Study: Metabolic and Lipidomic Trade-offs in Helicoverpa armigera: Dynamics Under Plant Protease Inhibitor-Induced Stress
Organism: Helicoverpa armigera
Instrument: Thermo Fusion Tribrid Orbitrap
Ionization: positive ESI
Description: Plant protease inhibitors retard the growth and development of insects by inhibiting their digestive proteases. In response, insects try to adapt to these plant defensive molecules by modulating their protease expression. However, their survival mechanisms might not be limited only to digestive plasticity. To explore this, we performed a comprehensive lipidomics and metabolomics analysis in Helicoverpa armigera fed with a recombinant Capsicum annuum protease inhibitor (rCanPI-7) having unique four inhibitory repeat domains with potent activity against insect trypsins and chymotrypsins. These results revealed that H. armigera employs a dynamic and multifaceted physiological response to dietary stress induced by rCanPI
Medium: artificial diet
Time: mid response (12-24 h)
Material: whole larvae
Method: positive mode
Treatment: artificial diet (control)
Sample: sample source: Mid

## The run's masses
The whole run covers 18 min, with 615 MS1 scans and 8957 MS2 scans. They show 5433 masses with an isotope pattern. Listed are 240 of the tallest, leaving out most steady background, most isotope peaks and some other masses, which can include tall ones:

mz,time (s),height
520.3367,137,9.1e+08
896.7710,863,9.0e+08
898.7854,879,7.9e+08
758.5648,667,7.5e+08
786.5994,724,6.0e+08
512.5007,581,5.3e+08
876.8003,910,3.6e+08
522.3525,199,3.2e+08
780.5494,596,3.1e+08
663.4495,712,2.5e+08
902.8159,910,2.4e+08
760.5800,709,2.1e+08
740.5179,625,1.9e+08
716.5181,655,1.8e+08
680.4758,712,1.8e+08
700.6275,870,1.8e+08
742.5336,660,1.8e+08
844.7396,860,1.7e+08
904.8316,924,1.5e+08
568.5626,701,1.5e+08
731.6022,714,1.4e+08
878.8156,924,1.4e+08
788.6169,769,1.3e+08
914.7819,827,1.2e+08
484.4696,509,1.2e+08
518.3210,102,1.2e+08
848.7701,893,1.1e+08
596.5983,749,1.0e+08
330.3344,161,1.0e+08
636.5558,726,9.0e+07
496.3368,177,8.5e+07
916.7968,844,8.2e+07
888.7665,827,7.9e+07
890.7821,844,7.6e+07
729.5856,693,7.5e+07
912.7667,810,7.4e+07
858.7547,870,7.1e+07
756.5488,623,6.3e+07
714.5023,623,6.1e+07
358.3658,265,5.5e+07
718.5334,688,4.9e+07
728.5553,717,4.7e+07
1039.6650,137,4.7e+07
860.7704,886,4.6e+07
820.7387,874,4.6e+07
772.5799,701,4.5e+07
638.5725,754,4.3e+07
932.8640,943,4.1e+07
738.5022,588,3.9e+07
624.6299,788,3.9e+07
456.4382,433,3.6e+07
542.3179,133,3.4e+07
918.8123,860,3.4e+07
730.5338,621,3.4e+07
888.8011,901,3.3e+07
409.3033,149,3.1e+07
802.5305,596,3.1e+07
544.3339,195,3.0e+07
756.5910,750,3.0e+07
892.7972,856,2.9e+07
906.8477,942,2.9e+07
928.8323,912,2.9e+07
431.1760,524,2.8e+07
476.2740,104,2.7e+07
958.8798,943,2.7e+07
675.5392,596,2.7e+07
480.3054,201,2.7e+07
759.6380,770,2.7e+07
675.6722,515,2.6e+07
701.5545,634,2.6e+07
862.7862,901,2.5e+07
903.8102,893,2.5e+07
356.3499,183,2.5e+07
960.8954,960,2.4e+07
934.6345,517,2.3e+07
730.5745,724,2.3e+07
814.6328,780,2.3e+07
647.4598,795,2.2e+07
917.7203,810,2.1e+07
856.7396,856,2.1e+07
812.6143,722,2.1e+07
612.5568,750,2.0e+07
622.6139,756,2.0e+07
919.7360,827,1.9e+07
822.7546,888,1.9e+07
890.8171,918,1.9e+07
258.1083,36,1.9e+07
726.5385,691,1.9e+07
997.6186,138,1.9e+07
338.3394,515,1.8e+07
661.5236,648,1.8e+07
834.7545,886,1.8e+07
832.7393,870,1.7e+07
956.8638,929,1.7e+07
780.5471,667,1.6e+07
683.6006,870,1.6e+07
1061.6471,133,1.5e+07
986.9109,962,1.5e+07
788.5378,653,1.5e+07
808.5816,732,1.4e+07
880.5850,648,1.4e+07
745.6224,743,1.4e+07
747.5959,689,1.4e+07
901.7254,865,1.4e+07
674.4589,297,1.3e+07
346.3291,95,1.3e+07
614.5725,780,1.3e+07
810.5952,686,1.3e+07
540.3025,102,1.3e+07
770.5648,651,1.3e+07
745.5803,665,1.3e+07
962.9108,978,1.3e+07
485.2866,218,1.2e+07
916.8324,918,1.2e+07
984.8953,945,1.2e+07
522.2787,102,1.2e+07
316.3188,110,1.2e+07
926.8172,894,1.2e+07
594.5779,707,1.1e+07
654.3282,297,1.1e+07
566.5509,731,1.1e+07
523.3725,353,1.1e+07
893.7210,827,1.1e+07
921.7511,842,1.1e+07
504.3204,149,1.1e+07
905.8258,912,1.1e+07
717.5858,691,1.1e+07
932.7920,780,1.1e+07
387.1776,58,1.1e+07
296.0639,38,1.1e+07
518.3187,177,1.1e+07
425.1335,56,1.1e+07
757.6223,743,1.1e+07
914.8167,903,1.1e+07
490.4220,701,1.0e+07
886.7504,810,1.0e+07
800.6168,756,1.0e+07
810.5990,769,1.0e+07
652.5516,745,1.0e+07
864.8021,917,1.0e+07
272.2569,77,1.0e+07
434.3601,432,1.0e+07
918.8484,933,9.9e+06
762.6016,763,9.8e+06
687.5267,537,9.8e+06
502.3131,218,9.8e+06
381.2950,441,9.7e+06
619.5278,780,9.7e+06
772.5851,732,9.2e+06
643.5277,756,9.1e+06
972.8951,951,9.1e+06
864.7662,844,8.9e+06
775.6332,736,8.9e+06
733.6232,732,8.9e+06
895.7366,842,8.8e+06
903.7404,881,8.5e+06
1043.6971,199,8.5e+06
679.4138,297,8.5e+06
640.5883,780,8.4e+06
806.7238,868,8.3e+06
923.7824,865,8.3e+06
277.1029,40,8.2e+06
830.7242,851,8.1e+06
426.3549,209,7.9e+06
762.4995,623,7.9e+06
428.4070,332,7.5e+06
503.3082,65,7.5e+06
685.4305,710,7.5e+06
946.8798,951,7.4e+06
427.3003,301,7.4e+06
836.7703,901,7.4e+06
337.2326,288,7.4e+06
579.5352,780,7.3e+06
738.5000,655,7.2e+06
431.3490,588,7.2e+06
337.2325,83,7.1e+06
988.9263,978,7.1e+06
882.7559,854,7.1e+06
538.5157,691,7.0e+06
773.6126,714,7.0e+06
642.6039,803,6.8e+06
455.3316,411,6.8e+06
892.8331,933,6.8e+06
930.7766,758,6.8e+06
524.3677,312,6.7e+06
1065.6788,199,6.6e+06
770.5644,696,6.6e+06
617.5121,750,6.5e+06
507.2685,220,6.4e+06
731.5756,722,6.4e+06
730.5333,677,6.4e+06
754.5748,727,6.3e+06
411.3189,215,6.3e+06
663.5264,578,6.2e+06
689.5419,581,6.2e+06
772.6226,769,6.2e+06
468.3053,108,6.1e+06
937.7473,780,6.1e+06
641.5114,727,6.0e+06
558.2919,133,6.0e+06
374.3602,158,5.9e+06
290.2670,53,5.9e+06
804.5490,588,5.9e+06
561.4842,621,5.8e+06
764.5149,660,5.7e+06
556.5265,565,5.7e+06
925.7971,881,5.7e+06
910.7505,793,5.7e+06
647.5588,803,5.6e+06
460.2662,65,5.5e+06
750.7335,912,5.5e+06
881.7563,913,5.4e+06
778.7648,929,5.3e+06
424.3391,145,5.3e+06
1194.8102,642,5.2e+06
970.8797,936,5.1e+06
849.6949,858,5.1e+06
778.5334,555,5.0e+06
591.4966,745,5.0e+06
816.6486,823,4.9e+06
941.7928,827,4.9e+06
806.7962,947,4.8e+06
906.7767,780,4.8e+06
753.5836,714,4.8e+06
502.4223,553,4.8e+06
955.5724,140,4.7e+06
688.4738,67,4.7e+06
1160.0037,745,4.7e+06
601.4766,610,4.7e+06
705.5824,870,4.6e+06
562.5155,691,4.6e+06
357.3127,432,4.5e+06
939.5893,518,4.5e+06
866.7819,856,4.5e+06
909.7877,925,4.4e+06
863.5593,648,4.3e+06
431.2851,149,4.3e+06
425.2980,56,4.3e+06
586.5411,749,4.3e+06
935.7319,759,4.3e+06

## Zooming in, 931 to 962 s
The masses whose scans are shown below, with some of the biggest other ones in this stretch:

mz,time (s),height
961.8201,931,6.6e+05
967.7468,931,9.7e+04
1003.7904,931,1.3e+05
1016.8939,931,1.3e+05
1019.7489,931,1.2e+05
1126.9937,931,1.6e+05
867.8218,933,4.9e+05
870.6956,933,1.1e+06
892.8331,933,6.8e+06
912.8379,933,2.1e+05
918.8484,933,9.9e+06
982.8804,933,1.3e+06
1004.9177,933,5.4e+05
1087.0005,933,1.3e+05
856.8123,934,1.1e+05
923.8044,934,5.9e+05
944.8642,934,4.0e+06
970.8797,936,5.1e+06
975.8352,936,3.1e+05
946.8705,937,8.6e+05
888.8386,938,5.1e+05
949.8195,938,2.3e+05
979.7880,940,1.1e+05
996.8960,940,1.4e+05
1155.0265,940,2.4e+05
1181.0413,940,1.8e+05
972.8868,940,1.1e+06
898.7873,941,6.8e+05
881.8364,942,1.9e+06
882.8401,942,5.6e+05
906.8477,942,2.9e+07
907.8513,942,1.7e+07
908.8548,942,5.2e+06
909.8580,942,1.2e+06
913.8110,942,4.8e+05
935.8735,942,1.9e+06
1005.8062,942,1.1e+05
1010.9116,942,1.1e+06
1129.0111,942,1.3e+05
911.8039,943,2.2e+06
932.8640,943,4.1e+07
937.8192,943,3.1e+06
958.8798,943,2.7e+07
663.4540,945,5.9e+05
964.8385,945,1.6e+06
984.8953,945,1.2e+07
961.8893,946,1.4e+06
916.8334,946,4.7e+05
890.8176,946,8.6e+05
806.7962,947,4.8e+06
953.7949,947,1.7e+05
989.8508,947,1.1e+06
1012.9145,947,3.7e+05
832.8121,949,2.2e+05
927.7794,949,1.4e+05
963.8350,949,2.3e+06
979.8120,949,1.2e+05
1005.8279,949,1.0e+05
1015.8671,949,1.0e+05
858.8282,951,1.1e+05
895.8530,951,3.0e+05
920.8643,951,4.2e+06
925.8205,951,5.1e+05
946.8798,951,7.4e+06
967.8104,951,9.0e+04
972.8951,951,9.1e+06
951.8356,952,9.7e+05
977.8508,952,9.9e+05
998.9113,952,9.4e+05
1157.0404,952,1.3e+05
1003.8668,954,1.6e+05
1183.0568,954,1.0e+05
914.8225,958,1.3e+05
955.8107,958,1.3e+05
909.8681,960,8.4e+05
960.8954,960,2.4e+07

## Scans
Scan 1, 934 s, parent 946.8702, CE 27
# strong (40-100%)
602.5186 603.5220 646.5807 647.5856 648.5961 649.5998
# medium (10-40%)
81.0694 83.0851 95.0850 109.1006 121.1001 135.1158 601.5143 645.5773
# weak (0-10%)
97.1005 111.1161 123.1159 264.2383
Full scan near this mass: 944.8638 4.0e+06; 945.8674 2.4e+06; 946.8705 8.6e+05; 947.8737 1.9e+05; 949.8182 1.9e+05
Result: Ion formula C60H114NO6+; adduct and structure open. Confidence 0.97. Likely class: Glycerolipids. The selected precursor is its M+2 isotope peak.

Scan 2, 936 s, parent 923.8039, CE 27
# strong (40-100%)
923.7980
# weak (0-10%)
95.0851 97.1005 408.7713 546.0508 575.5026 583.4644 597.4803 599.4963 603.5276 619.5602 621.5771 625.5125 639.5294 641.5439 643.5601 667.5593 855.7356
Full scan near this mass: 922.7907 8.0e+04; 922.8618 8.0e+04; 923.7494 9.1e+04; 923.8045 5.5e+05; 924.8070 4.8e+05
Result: Best ion formula, uncertain: C58H108NaO6+.
Assigned peaks: 923.7980 C58H108NaO6+ precursor; 855.7356 C53H100NaO6+ (C5H8 lost); 667.5593 C42H76NaO4+; 639.5294 C40H72NaO4+; 625.5125 C39H70NaO4+; 597.4803 C37H66NaO4+; 583.4644 C36H64NaO4+; 97.1005 C7H13+; 95.0851 C7H11+

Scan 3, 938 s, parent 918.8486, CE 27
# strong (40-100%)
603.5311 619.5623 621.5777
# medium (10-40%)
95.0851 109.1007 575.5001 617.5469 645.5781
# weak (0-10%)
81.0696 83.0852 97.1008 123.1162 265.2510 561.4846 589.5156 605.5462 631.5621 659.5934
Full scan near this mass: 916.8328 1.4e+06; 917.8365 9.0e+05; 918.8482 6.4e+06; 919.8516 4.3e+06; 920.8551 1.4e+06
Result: triacylglycerol; TG 55:2; C58H108O6; [M+NH4]+.
Assigned peaks: 659.5934 C43H79O4+; 645.5781 C42H77O4+; 631.5621 C41H75O4+; 621.5777 C40H77O4+; 619.5623 C40H75O4+; 617.5469 C40H73O4+; 605.5462 C39H73O4+; 603.5311 C39H71O4+; 589.5156 C38H69O4+; 575.5001 C37H67O4+; 561.4846 C36H65O4+; 265.2510 C18H33O+; 123.1162 C9H15+; 109.1007 C8H13+; 97.1008 C7H13+; 95.0851 C7H11+; 83.0852 C6H11+; 81.0696 C6H9+

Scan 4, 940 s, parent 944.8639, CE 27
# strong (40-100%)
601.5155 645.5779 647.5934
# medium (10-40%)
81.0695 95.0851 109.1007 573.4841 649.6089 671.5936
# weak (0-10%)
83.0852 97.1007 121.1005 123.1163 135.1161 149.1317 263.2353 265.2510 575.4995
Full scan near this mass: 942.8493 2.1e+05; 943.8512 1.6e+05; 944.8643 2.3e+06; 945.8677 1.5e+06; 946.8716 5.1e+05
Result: Level 3: TG 57:3 | C60H110O6 | [M+NH4]+.
Assigned peaks: 671.5936 C44H79O4+; 649.6089 C42H81O4+; 647.5934 C42H79O4+; 645.5779 C42H77O4+; 601.5155 C39H69O4+; 575.4995 C37H67O4+; 573.4841 C37H65O4+; 265.2510 C18H33O+; 263.2353 C18H31O+; 149.1317 C11H17+; 135.1161 C10H15+; 123.1163 C9H15+; 121.1005 C9H13+; 109.1007 C8H13+; 97.1007 C7H13+; 95.0851 C7H11+; 83.0852 C6H11+; 81.0695 C6H9+

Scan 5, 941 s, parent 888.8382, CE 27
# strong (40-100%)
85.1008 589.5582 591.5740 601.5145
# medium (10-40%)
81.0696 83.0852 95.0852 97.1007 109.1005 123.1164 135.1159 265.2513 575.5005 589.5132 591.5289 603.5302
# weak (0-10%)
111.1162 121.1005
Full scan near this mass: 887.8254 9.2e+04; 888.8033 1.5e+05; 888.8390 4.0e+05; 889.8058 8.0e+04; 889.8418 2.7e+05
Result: Best ion formula, uncertain: C57H110NO5+.
Assigned peaks: 603.5302 C39H71O4+; 591.5740 C39H75O3+; 591.5289 C38H71O4+; 589.5582 C39H73O3+; 589.5132 C38H69O4+; 575.5005 C37H67O4+; 265.2513 C18H33O+; 135.1159 C10H15+; 123.1164 C9H15+; 121.1005 C9H13+; 111.1162 C8H15+; 109.1005 C8H13+; 97.1007 C7H13+; 95.0852 C7H11+; 85.1008 C6H13+; 83.0852 C6H11+; 81.0696 C6H9+

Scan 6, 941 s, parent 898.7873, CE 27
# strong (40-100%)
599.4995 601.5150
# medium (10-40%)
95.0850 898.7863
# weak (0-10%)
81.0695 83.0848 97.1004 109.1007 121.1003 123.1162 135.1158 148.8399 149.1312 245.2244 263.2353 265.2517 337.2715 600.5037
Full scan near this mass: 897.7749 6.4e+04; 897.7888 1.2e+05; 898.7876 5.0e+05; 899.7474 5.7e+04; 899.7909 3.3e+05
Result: Ion C57H104NO6+, likely [M+NH4]+ of C57H100O6; structure open. Confidence 0.95.
Assigned peaks: 898.7863 C57H104NO6+ precursor; 601.5150 C39H69O4+; 599.4995 C39H67O4+; 265.2517 C18H33O+; 263.2353 C18H31O+; 135.1158 C10H15+; 123.1162 C9H15+; 109.1007 C8H13+; 97.1004 C7H13+; 95.0850 C7H11+; 81.0695 C6H9+

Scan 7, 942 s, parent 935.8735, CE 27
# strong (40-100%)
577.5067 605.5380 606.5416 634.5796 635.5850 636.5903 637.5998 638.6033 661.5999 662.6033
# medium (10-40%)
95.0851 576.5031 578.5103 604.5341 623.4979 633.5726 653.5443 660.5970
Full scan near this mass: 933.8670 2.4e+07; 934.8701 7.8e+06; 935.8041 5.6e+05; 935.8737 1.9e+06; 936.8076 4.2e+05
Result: Ion formula C58H115N2O6+; adduct and structure open. Another ion of the same compound would help confirm this. Confidence 0.98.
Assigned peaks: 662.6033 C42H80NO4+; 661.5999 C38H81N2O6+; 653.5443 C38H73N2O6+; 638.6033 C40H80NO4+; 636.5903 C40H78NO4+; 634.5796 C40H76NO4+; 606.5416 C38H72NO4+; 605.5380 C34H73N2O6+; 578.5103 C36H68NO4+; 577.5067 C32H69N2O6+; 95.0851 C7H11+

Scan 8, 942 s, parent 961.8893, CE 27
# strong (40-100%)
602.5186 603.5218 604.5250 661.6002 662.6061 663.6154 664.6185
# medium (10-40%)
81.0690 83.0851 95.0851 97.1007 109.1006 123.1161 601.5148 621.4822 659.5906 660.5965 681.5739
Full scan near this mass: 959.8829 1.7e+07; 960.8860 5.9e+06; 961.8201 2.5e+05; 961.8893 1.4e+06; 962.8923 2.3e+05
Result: Ion formula C60H117N2O6+; adduct and structure open. Another ion of the same compound would help confirm this. Confidence 0.97.
Assigned peaks: 681.5739 C40H77N2O6+; 664.6185 C42H82NO4+; 662.6061 C42H80NO4+; 661.6002 C38H81N2O6+; 604.5250 C38H70NO4+; 603.5218 C34H71N2O6+; 601.5148 C34H69N2O6+; 123.1161 C9H15+; 109.1006 C8H13+; 97.1007 C7H13+; 95.0851 C7H11+; 83.0851 C6H11+; 81.0690 C6H9+

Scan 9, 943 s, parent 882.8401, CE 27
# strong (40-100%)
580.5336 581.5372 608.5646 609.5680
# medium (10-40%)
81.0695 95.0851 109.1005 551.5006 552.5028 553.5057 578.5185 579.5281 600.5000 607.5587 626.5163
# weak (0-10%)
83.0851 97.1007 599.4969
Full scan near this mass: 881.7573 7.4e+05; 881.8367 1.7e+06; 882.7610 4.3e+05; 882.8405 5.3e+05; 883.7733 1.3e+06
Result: By mass alone: 97.1007 C7H13+, 83.0851 C6H11+.

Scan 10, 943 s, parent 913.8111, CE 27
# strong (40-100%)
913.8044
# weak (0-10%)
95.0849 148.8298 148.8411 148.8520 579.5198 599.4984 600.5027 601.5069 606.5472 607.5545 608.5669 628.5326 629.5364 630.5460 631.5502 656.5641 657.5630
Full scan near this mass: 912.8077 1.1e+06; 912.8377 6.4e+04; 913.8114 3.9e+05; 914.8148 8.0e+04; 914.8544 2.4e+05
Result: Best ion formula, uncertain: C57H108NaO6+.

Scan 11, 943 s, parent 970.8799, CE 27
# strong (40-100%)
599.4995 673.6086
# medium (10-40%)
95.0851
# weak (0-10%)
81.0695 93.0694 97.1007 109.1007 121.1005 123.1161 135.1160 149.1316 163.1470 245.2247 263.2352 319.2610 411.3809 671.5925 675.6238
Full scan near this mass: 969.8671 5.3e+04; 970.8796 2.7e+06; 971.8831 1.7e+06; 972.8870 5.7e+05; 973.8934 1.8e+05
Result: Level 3: TG 59:4 | C62H112O6 | [M+NH4]+. Sum composition; the individual chains are not resolved.
Assigned peaks: 675.6238 C44H83O4+; 673.6086 C44H81O4+; 671.5925 C44H79O4+; 599.4995 C39H67O4+; 411.3809 C26H51O3+; 263.2352 C18H31O+; 123.1161 C9H15+; 121.1005 C9H13+; 109.1007 C8H13+; 95.0851 C7H11+; 81.0695 C6H9+

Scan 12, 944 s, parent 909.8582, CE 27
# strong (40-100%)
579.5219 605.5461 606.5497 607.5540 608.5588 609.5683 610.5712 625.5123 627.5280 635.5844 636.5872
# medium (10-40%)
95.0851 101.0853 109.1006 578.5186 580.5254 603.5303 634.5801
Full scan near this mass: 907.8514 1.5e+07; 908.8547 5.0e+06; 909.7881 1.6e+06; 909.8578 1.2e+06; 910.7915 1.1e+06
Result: Ion formula C56H113N2O6+; adduct and structure open. Another ion of the same compound would help confirm this. Confidence 0.98.
Assigned peaks: 636.5872 C40H78NO4+; 627.5280 C36H71N2O6+; 610.5712 C38H76NO4+; 608.5588 C38H74NO4+; 605.5461 C34H73N2O6+; 603.5303 C34H71N2O6+; 580.5254 C36H70NO4+; 109.1006 C8H13+; 95.0851 C7H11+

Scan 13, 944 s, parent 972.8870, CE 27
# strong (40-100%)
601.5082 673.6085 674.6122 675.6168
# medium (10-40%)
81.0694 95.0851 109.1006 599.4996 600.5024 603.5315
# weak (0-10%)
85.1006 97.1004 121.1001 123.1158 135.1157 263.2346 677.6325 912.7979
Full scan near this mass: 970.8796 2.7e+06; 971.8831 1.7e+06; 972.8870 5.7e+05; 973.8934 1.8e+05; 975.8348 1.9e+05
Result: Ion formula C62H118NO6+; adduct and structure open. Confidence 0.94. Likely class: Glycerolipids.
Assigned peaks: 677.6325 C44H85O4+; 674.6122 C43H80NO4+; 673.6085 C44H81O4+; 603.5315 C39H71O4+; 263.2346 C18H31O+; 135.1157 C10H15+; 123.1158 C9H15+; 121.1001 C9H13+; 109.1006 C8H13+; 97.1004 C7H13+; 95.0851 C7H11+; 85.1006 C6H13+; 81.0694 C6H9+

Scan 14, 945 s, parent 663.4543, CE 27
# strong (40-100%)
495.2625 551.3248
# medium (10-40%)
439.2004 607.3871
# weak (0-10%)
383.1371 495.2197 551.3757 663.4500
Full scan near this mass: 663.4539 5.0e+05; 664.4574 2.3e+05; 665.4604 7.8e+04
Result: C42H63O4P, seen as [M+H]+. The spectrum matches Tris(2,4-di-tert-butylphenyl)phosphate, CC(C)(C)c1ccc(OP(=O)(Oc2ccc(C(C)(C)C)cc2C(C)(C)C)Oc2ccc(C(C)(C)C)cc2C(C)(C)C)c(C(C)(C)C)c1 (MSI level 2).
Assigned peaks: 663.4500 C42H64O4P+ precursor; 607.3871 C38H56O4P+ (C4H8 lost); 551.3248 C34H48O4P+; 495.2625 C30H40O4P+; 439.2004 C26H32O4P+; 383.1371 C22H24O4P+

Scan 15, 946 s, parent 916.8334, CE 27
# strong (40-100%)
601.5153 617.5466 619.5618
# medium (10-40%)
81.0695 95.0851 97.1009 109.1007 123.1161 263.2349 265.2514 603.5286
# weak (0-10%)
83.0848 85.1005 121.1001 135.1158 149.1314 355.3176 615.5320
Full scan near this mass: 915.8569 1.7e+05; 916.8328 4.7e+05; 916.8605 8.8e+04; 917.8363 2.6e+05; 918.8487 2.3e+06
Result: Level 3: TG 55:3 | C58H106O6 | [M+NH4]+.
Assigned peaks: 619.5618 C40H75O4+; 617.5466 C40H73O4+; 615.5320 C40H71O4+; 603.5286 C39H71O4+; 601.5153 C39H69O4+; 355.3176 C22H43O3+; 265.2514 C18H33O+; 263.2349 C18H31O+; 149.1314 C11H17+; 135.1158 C10H15+; 123.1161 C9H15+; 121.1001 C9H13+; 109.1007 C8H13+; 97.1009 C7H13+; 95.0851 C7H11+; 85.1005 C6H13+; 83.0848 C6H11+; 81.0695 C6H9+

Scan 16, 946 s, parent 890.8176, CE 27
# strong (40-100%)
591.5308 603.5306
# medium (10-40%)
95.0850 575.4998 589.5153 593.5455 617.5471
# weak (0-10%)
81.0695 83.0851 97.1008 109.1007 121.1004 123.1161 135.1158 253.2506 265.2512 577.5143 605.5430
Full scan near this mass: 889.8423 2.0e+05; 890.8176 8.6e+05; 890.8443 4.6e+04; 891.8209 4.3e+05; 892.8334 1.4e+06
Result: Level 3: TG 53:2 | C56H104O6 | [M+NH4]+.
Assigned peaks: 617.5471 C40H73O4+; 605.5430 C39H73O4+; 603.5306 C39H71O4+; 593.5455 C38H73O4+; 591.5308 C38H71O4+; 589.5153 C38H69O4+; 577.5143 C37H69O4+; 575.4998 C37H67O4+; 265.2512 C18H33O+; 123.1161 C9H15+; 121.1004 C9H13+; 109.1007 C8H13+; 97.1008 C7H13+; 95.0850 C7H11+; 83.0851 C6H11+; 81.0695 C6H9+

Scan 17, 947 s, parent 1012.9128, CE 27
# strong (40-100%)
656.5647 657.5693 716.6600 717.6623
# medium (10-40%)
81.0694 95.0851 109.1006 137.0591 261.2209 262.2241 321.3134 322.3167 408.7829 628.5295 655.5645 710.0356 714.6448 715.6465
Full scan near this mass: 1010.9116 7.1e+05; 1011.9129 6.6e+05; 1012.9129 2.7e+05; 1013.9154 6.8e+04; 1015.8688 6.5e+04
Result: Ion formula C65H122NO6+; adduct and structure open. A better scan would help confirm this. Confidence 0.96.
Assigned peaks: 656.5647 C42H74NO4+; 655.5645 C43H75O4+; 628.5295 C40H70NO4+; 321.3134 C22H41O+; 261.2209 C18H29O+; 137.0591 C8H9O2+; 109.1006 C8H13+; 95.0851 C7H11+; 81.0694 C6H9+

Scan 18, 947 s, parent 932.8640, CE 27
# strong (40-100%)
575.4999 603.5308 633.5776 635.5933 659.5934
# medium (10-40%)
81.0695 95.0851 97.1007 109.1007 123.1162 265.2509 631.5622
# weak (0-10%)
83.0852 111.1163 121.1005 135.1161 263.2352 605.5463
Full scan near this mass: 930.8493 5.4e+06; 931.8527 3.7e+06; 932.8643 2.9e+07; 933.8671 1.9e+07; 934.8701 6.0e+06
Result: triacylglycerol; TG 56:2; C59H110O6; [M+NH4]+.
Assigned peaks: 659.5934 C43H79O4+; 635.5933 C41H79O4+; 633.5776 C41H77O4+; 631.5622 C41H75O4+; 605.5463 C39H73O4+; 603.5308 C39H71O4+; 575.4999 C37H67O4+; 265.2509 C18H33O+; 263.2352 C18H31O+; 135.1161 C10H15+; 123.1162 C9H15+; 121.1005 C9H13+; 111.1163 C8H15+; 109.1007 C8H13+; 97.1007 C7H13+; 95.0851 C7H11+; 83.0852 C6H11+; 81.0695 C6H9+

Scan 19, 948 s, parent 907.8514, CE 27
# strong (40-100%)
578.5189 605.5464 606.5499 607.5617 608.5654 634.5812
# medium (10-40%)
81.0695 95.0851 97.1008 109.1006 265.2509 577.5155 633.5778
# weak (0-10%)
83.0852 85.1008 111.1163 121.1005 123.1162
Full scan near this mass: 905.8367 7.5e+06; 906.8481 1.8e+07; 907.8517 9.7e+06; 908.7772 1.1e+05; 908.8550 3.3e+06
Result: Best ion formula, uncertain: C56H111N2O6+. Another ion of the same compound would help confirm this. Confidence 0.70.
Assigned peaks: 607.5617 C39H75O4+; 265.2509 C18H33O+; 123.1162 C9H15+; 121.1005 C9H13+; 111.1163 C8H15+; 109.1006 C8H13+; 97.1008 C7H13+; 95.0851 C7H11+; 85.1008 C6H13+; 83.0852 C6H11+; 81.0695 C6H9+

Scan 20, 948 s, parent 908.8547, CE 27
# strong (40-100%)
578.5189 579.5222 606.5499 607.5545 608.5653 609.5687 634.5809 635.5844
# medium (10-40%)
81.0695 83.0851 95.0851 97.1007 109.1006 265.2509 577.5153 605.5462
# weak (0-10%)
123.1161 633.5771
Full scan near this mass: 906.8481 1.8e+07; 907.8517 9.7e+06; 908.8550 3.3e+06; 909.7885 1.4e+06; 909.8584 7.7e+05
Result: By mass alone: 97.1007 C7H13+, 83.0851 C6H11+.

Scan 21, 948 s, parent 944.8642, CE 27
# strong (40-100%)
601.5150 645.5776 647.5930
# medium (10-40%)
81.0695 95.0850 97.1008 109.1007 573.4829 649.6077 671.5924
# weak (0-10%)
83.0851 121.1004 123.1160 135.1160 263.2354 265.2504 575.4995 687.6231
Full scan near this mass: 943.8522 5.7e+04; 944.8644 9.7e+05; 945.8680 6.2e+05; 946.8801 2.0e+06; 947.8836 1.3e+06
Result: triacylglycerol; TG 57:3; C60H110O6; [M+NH4]+.
Assigned peaks: 687.6231 C45H83O4+; 671.5924 C44H79O4+; 649.6077 C42H81O4+; 647.5930 C42H79O4+; 645.5776 C42H77O4+; 601.5150 C39H69O4+; 575.4995 C37H67O4+; 573.4829 C37H65O4+; 265.2504 C18H33O+; 263.2354 C18H31O+; 135.1160 C10H15+; 123.1160 C9H15+; 121.1004 C9H13+; 109.1007 C8H13+; 97.1008 C7H13+; 95.0850 C7H11+; 83.0851 C6H11+; 81.0695 C6H9+

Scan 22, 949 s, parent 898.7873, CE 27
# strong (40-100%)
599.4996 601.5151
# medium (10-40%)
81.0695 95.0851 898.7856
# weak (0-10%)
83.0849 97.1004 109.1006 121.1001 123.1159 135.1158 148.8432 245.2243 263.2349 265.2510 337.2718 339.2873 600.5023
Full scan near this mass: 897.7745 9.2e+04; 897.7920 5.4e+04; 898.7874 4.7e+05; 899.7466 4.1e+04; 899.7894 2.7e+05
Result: Ion C57H104NO6+, likely [M+NH4]+ of C57H100O6; structure open. Confidence 0.96. Likely class: Glycerolipids.
Assigned peaks: 898.7856 C57H104NO6+ precursor; 601.5151 C39H69O4+; 599.4996 C39H67O4+; 265.2510 C18H33O+; 263.2349 C18H31O+; 135.1158 C10H15+; 123.1159 C9H15+; 121.1001 C9H13+; 109.1006 C8H13+; 95.0851 C7H11+; 81.0695 C6H9+

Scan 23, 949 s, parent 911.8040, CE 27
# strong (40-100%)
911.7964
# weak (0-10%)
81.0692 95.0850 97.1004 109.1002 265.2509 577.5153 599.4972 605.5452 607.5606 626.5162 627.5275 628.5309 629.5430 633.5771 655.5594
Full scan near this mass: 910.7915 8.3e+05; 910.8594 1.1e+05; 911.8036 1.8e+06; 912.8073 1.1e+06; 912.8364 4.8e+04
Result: Ion C57H108NaO6+, likely [M+Na]+ of C57H108O6; structure open. Confidence 0.74.
Assigned peaks: 911.7964 C57H108NaO6+ precursor; 655.5594 C41H76NaO4+; 627.5275 C39H72NaO4+; 599.4972 C37H68NaO4+; 109.1002 C8H13+; 97.1004 C7H13+; 95.0850 C7H11+; 81.0692 C6H9+

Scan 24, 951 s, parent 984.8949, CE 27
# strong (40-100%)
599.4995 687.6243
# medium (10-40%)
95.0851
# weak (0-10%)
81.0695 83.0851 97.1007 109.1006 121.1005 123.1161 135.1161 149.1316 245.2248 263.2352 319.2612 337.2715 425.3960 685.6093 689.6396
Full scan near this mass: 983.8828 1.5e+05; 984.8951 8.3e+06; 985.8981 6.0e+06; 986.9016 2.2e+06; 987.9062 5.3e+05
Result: [M+NH4]+ of TG 60:4, C63H114O6 (rule-based lipid annotation).
Assigned peaks: 689.6396 C45H85O4+; 687.6243 C45H83O4+; 685.6093 C45H81O4+; 599.4995 C39H67O4+; 263.2352 C18H31O+; 123.1161 C9H15+; 109.1006 C8H13+; 95.0851 C7H11+; 81.0695 C6H9+

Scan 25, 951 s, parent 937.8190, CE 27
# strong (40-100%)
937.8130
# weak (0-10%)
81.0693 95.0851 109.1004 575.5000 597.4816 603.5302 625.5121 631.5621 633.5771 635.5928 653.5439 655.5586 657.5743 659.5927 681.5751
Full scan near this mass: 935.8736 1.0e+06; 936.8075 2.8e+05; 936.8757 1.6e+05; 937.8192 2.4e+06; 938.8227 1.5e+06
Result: Appears at about the same time as scan 18, and the two masses fit one molecule, C59H110O6, as [M+NH4]+ there and [M+Na]+ here. So this ion is probably C59H110NaO6+.
Assigned peaks: 937.8130 C59H110NaO6+ precursor; 681.5751 C43H78NaO4+; 653.5439 C41H74NaO4+; 625.5121 C39H70NaO4+; 597.4816 C37H66NaO4+; 109.1004 C8H13+; 95.0851 C7H11+; 81.0693 C6H9+

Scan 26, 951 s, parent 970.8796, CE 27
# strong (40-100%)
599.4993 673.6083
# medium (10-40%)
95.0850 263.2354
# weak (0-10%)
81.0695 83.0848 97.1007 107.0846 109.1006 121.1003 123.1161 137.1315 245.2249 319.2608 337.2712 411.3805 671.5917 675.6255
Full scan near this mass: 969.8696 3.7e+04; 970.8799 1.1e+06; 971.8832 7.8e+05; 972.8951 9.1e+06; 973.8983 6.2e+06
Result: Lipid: TG 59:4 (C62H112O6, [M+NH4]+).
Assigned peaks: 673.6083 C44H81O4+; 671.5917 C44H79O4+; 599.4993 C39H67O4+; 263.2354 C18H31O+; 245.2249 C18H29+; 123.1161 C9H15+; 121.1003 C9H13+; 109.1006 C8H13+; 97.1007 C7H13+; 95.0850 C7H11+; 81.0695 C6H9+

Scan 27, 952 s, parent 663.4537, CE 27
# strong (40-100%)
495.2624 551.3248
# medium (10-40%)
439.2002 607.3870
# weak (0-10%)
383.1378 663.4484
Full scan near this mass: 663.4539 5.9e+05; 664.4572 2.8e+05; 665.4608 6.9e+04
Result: C42H63O4P, seen as [M+H]+. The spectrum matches Tris(2,4-di-tert-butylphenyl)phosphate, CC(C)(C)c1ccc(OP(=O)(Oc2ccc(C(C)(C)C)cc2C(C)(C)C)Oc2ccc(C(C)(C)C)cc2C(C)(C)C)c(C(C)(C)C)c1 (MSI level 2).
Assigned peaks: 663.4484 C42H64O4P+ precursor; 607.3870 C38H56O4P+ (C4H8 lost); 551.3248 C34H48O4P+; 495.2624 C30H40O4P+; 439.2002 C26H32O4P+; 383.1378 C22H24O4P+

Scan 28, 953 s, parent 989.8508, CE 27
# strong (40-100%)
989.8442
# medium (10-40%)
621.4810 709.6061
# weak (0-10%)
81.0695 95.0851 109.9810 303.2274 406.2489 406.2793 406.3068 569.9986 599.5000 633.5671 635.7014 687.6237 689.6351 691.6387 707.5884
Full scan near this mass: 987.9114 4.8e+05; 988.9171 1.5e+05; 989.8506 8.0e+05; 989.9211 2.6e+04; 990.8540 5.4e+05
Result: Comes out with scan 24, and together they fit one molecule, C63H114O6, as [M+NH4]+ there and [M+Na]+ here. That would make the ion C63H114NaO6+.
Assigned peaks: 989.8442 C63H114NaO6+ precursor; 635.7014 C44H91O+; 621.4810 C39H66NaO4+; 95.0851 C7H11+; 81.0695 C6H9+

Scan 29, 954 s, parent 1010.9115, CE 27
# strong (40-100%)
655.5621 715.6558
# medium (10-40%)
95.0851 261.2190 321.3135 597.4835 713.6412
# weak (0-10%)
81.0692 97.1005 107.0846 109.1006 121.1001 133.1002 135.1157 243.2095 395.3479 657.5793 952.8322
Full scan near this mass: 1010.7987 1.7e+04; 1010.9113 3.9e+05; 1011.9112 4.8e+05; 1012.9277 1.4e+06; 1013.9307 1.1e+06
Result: Level 3: TG 62:5 | C65H116O6 | [M+NH4]+. Only the total of carbons and double bonds is known.
Assigned peaks: 952.8322 C61H110NO6+ (C4H10 lost); 715.6558 C47H87O4+; 713.6412 C47H85O4+; 657.5793 C43H77O4+; 655.5621 C43H75O4+; 597.4835 C39H65O4+; 395.3479 C25H47O3+; 321.3135 C22H41O+; 261.2190 C18H29O+; 243.2095 C18H27+; 135.1157 C10H15+; 133.1002 C10H13+; 121.1001 C9H13+; 109.1006 C8H13+; 107.0846 C8H11+; 97.1005 C7H13+; 95.0851 C7H11+; 81.0692 C6H9+

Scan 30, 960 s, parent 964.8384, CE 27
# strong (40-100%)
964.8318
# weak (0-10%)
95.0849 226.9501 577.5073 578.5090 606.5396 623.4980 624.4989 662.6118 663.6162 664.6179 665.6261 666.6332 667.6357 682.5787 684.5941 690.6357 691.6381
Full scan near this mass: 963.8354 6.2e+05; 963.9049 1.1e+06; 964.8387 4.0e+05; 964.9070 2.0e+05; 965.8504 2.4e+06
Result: Best ion formula, uncertain: C61H112NaO6+.

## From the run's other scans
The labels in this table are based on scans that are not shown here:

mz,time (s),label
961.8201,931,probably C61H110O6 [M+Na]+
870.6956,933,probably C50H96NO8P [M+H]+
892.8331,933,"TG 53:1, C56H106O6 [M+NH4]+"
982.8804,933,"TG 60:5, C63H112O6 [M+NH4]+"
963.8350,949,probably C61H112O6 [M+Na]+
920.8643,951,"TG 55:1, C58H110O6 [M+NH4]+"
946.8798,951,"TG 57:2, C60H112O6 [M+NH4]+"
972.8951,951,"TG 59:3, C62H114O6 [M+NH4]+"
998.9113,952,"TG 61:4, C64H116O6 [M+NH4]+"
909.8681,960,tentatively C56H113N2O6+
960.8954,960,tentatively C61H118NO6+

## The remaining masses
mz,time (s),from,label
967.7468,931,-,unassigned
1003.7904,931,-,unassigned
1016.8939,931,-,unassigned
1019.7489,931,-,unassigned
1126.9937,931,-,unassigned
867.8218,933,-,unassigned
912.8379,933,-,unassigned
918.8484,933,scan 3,"TG 55:2, C58H108O6 [M+NH4]+"
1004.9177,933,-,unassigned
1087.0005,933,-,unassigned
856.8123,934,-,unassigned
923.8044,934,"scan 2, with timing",probably [M+Na]+ of the molecule that gives 918.8484 (TG 55:2)
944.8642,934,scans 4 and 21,"TG 57:3, C60H110O6 [M+NH4]+"
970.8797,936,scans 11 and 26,"TG 59:4, C62H112O6 [M+NH4]+"
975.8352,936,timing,probably [M+Na]+ of the molecule that gives 970.8797 (TG 59:4)
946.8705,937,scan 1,perhaps an isotope peak of C60H114NO6+
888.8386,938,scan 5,tentatively C57H110NO5+
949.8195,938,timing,probably [M+Na]+ of the molecule that gives 944.8642 (TG 57:3)
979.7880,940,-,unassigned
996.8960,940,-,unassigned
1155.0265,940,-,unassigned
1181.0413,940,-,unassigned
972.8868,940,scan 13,C62H118NO6+
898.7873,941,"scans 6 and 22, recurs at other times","probably C57H100O6 [M+NH4]+ (perhaps background, or a peak's tail)"
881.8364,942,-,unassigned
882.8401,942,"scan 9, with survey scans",probably an isotope peak of 881.8364
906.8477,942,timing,probably [M+NH4]+ of the molecule that gives 911.8039 (C57H108O6)
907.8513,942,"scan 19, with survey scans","probably an isotope peak of 906.8477, and not the ion that its scan alone suggests"
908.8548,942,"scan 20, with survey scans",probably an isotope peak of 906.8477
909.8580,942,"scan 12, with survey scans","probably an isotope peak of 906.8477, and not the ion that its scan alone suggests"
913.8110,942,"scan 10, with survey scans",probably an isotope peak of 911.8039
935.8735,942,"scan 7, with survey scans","probably an isotope peak of 932.8640, and not the ion that its scan alone suggests"
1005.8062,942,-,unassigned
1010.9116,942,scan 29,"TG 62:5, C65H116O6 [M+NH4]+"
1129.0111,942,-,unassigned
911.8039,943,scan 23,probably C57H108O6 [M+Na]+
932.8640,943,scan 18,"TG 56:2, C59H110O6 [M+NH4]+"
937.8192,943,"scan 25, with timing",probably [M+Na]+ of the molecule that gives 932.8640 (TG 56:2)
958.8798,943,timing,probably [M+NH4]+ of the molecule that gives 963.8350 (C61H112O6)
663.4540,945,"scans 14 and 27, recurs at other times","putatively Tris(2,4-di-tert-butylphenyl)phosphate, C42H63O4P [M+H]+, usually a lab contaminant (perhaps background, or a peak's tail)"
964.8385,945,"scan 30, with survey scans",probably an isotope peak of 963.8350
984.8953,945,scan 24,"TG 60:4, C63H114O6 [M+NH4]+"
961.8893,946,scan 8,probably C60H117N2O6+
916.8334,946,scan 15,"TG 55:3, C58H106O6 [M+NH4]+"
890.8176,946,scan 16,"TG 53:2, C56H104O6 [M+NH4]+"
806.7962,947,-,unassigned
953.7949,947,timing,probably [M+K]+ of the molecule that gives 932.8640 (TG 56:2)
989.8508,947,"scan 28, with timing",probably [M+Na]+ of the molecule that gives 984.8953 (TG 60:4)
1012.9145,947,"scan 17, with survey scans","probably an isotope peak of 1010.9116, and not the ion that its scan alone suggests"
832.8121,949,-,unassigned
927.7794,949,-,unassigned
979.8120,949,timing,probably [M+K]+ of the molecule that gives 963.8350 (C61H112O6)
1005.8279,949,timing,probably [M+K]+ of the molecule that gives 984.8953 (TG 60:4)
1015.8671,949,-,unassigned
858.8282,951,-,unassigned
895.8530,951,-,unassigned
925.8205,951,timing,probably [M+Na]+ of the molecule that gives 920.8643 (TG 55:1)
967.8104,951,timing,probably [M+K]+ of the molecule that gives 946.8798 (TG 57:2)
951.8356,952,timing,probably [M+Na]+ of the molecule that gives 946.8798 (TG 57:2)
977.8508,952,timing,probably [M+Na]+ of the molecule that gives 972.8951 (TG 59:3)
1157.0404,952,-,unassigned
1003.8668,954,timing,probably [M+Na]+ of the molecule that gives 998.9113 (TG 61:4)
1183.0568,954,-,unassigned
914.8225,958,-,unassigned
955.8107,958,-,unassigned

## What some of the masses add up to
- At 933 s, 2 masses probably come from one molecule, TG 55:2 (C58H108O6): 918.8484 [M+NH4]+ and 923.8044 [M+Na]+.
- At 934 s, 2 masses probably come from one molecule, TG 57:3 (C60H110O6): 944.8642 [M+NH4]+ and 949.8195 [M+Na]+.
- At 936 s, 2 masses probably come from one molecule, TG 59:4 (C62H112O6): 970.8797 [M+NH4]+ and 975.8352 [M+Na]+.
- At 943 s, 3 masses probably come from one molecule, TG 56:2 (C59H110O6): 932.8640 [M+NH4]+, 937.8192 [M+Na]+ and 953.7949 [M+K]+.
- At 943 s, 2 masses probably come from one molecule, C57H108O6: 911.8039 [M+Na]+ and 906.8477 [M+NH4]+.
- At 945 s, 3 masses probably come from one molecule, TG 60:4 (C63H114O6): 984.8953 [M+NH4]+, 989.8508 [M+Na]+ and 1005.8279 [M+K]+.
- At 949 s, 3 masses probably come from one molecule, C61H112O6: 963.8350 [M+Na]+, 958.8798 [M+NH4]+ and 979.8120 [M+K]+.
- At 951 s, 2 masses probably come from one molecule, TG 59:3 (C62H114O6): 972.8951 [M+NH4]+ and 977.8508 [M+Na]+.
- At 951 s, 3 masses probably come from one molecule, TG 57:2 (C60H112O6): 946.8798 [M+NH4]+, 951.8356 [M+Na]+ and 967.8104 [M+K]+.
- At 951 s, 2 masses probably come from one molecule, TG 55:1 (C58H110O6): 920.8643 [M+NH4]+ and 925.8205 [M+Na]+.
- At 952 s, 2 masses probably come from one molecule, TG 61:4 (C64H116O6): 998.9113 [M+NH4]+ and 1003.8668 [M+Na]+.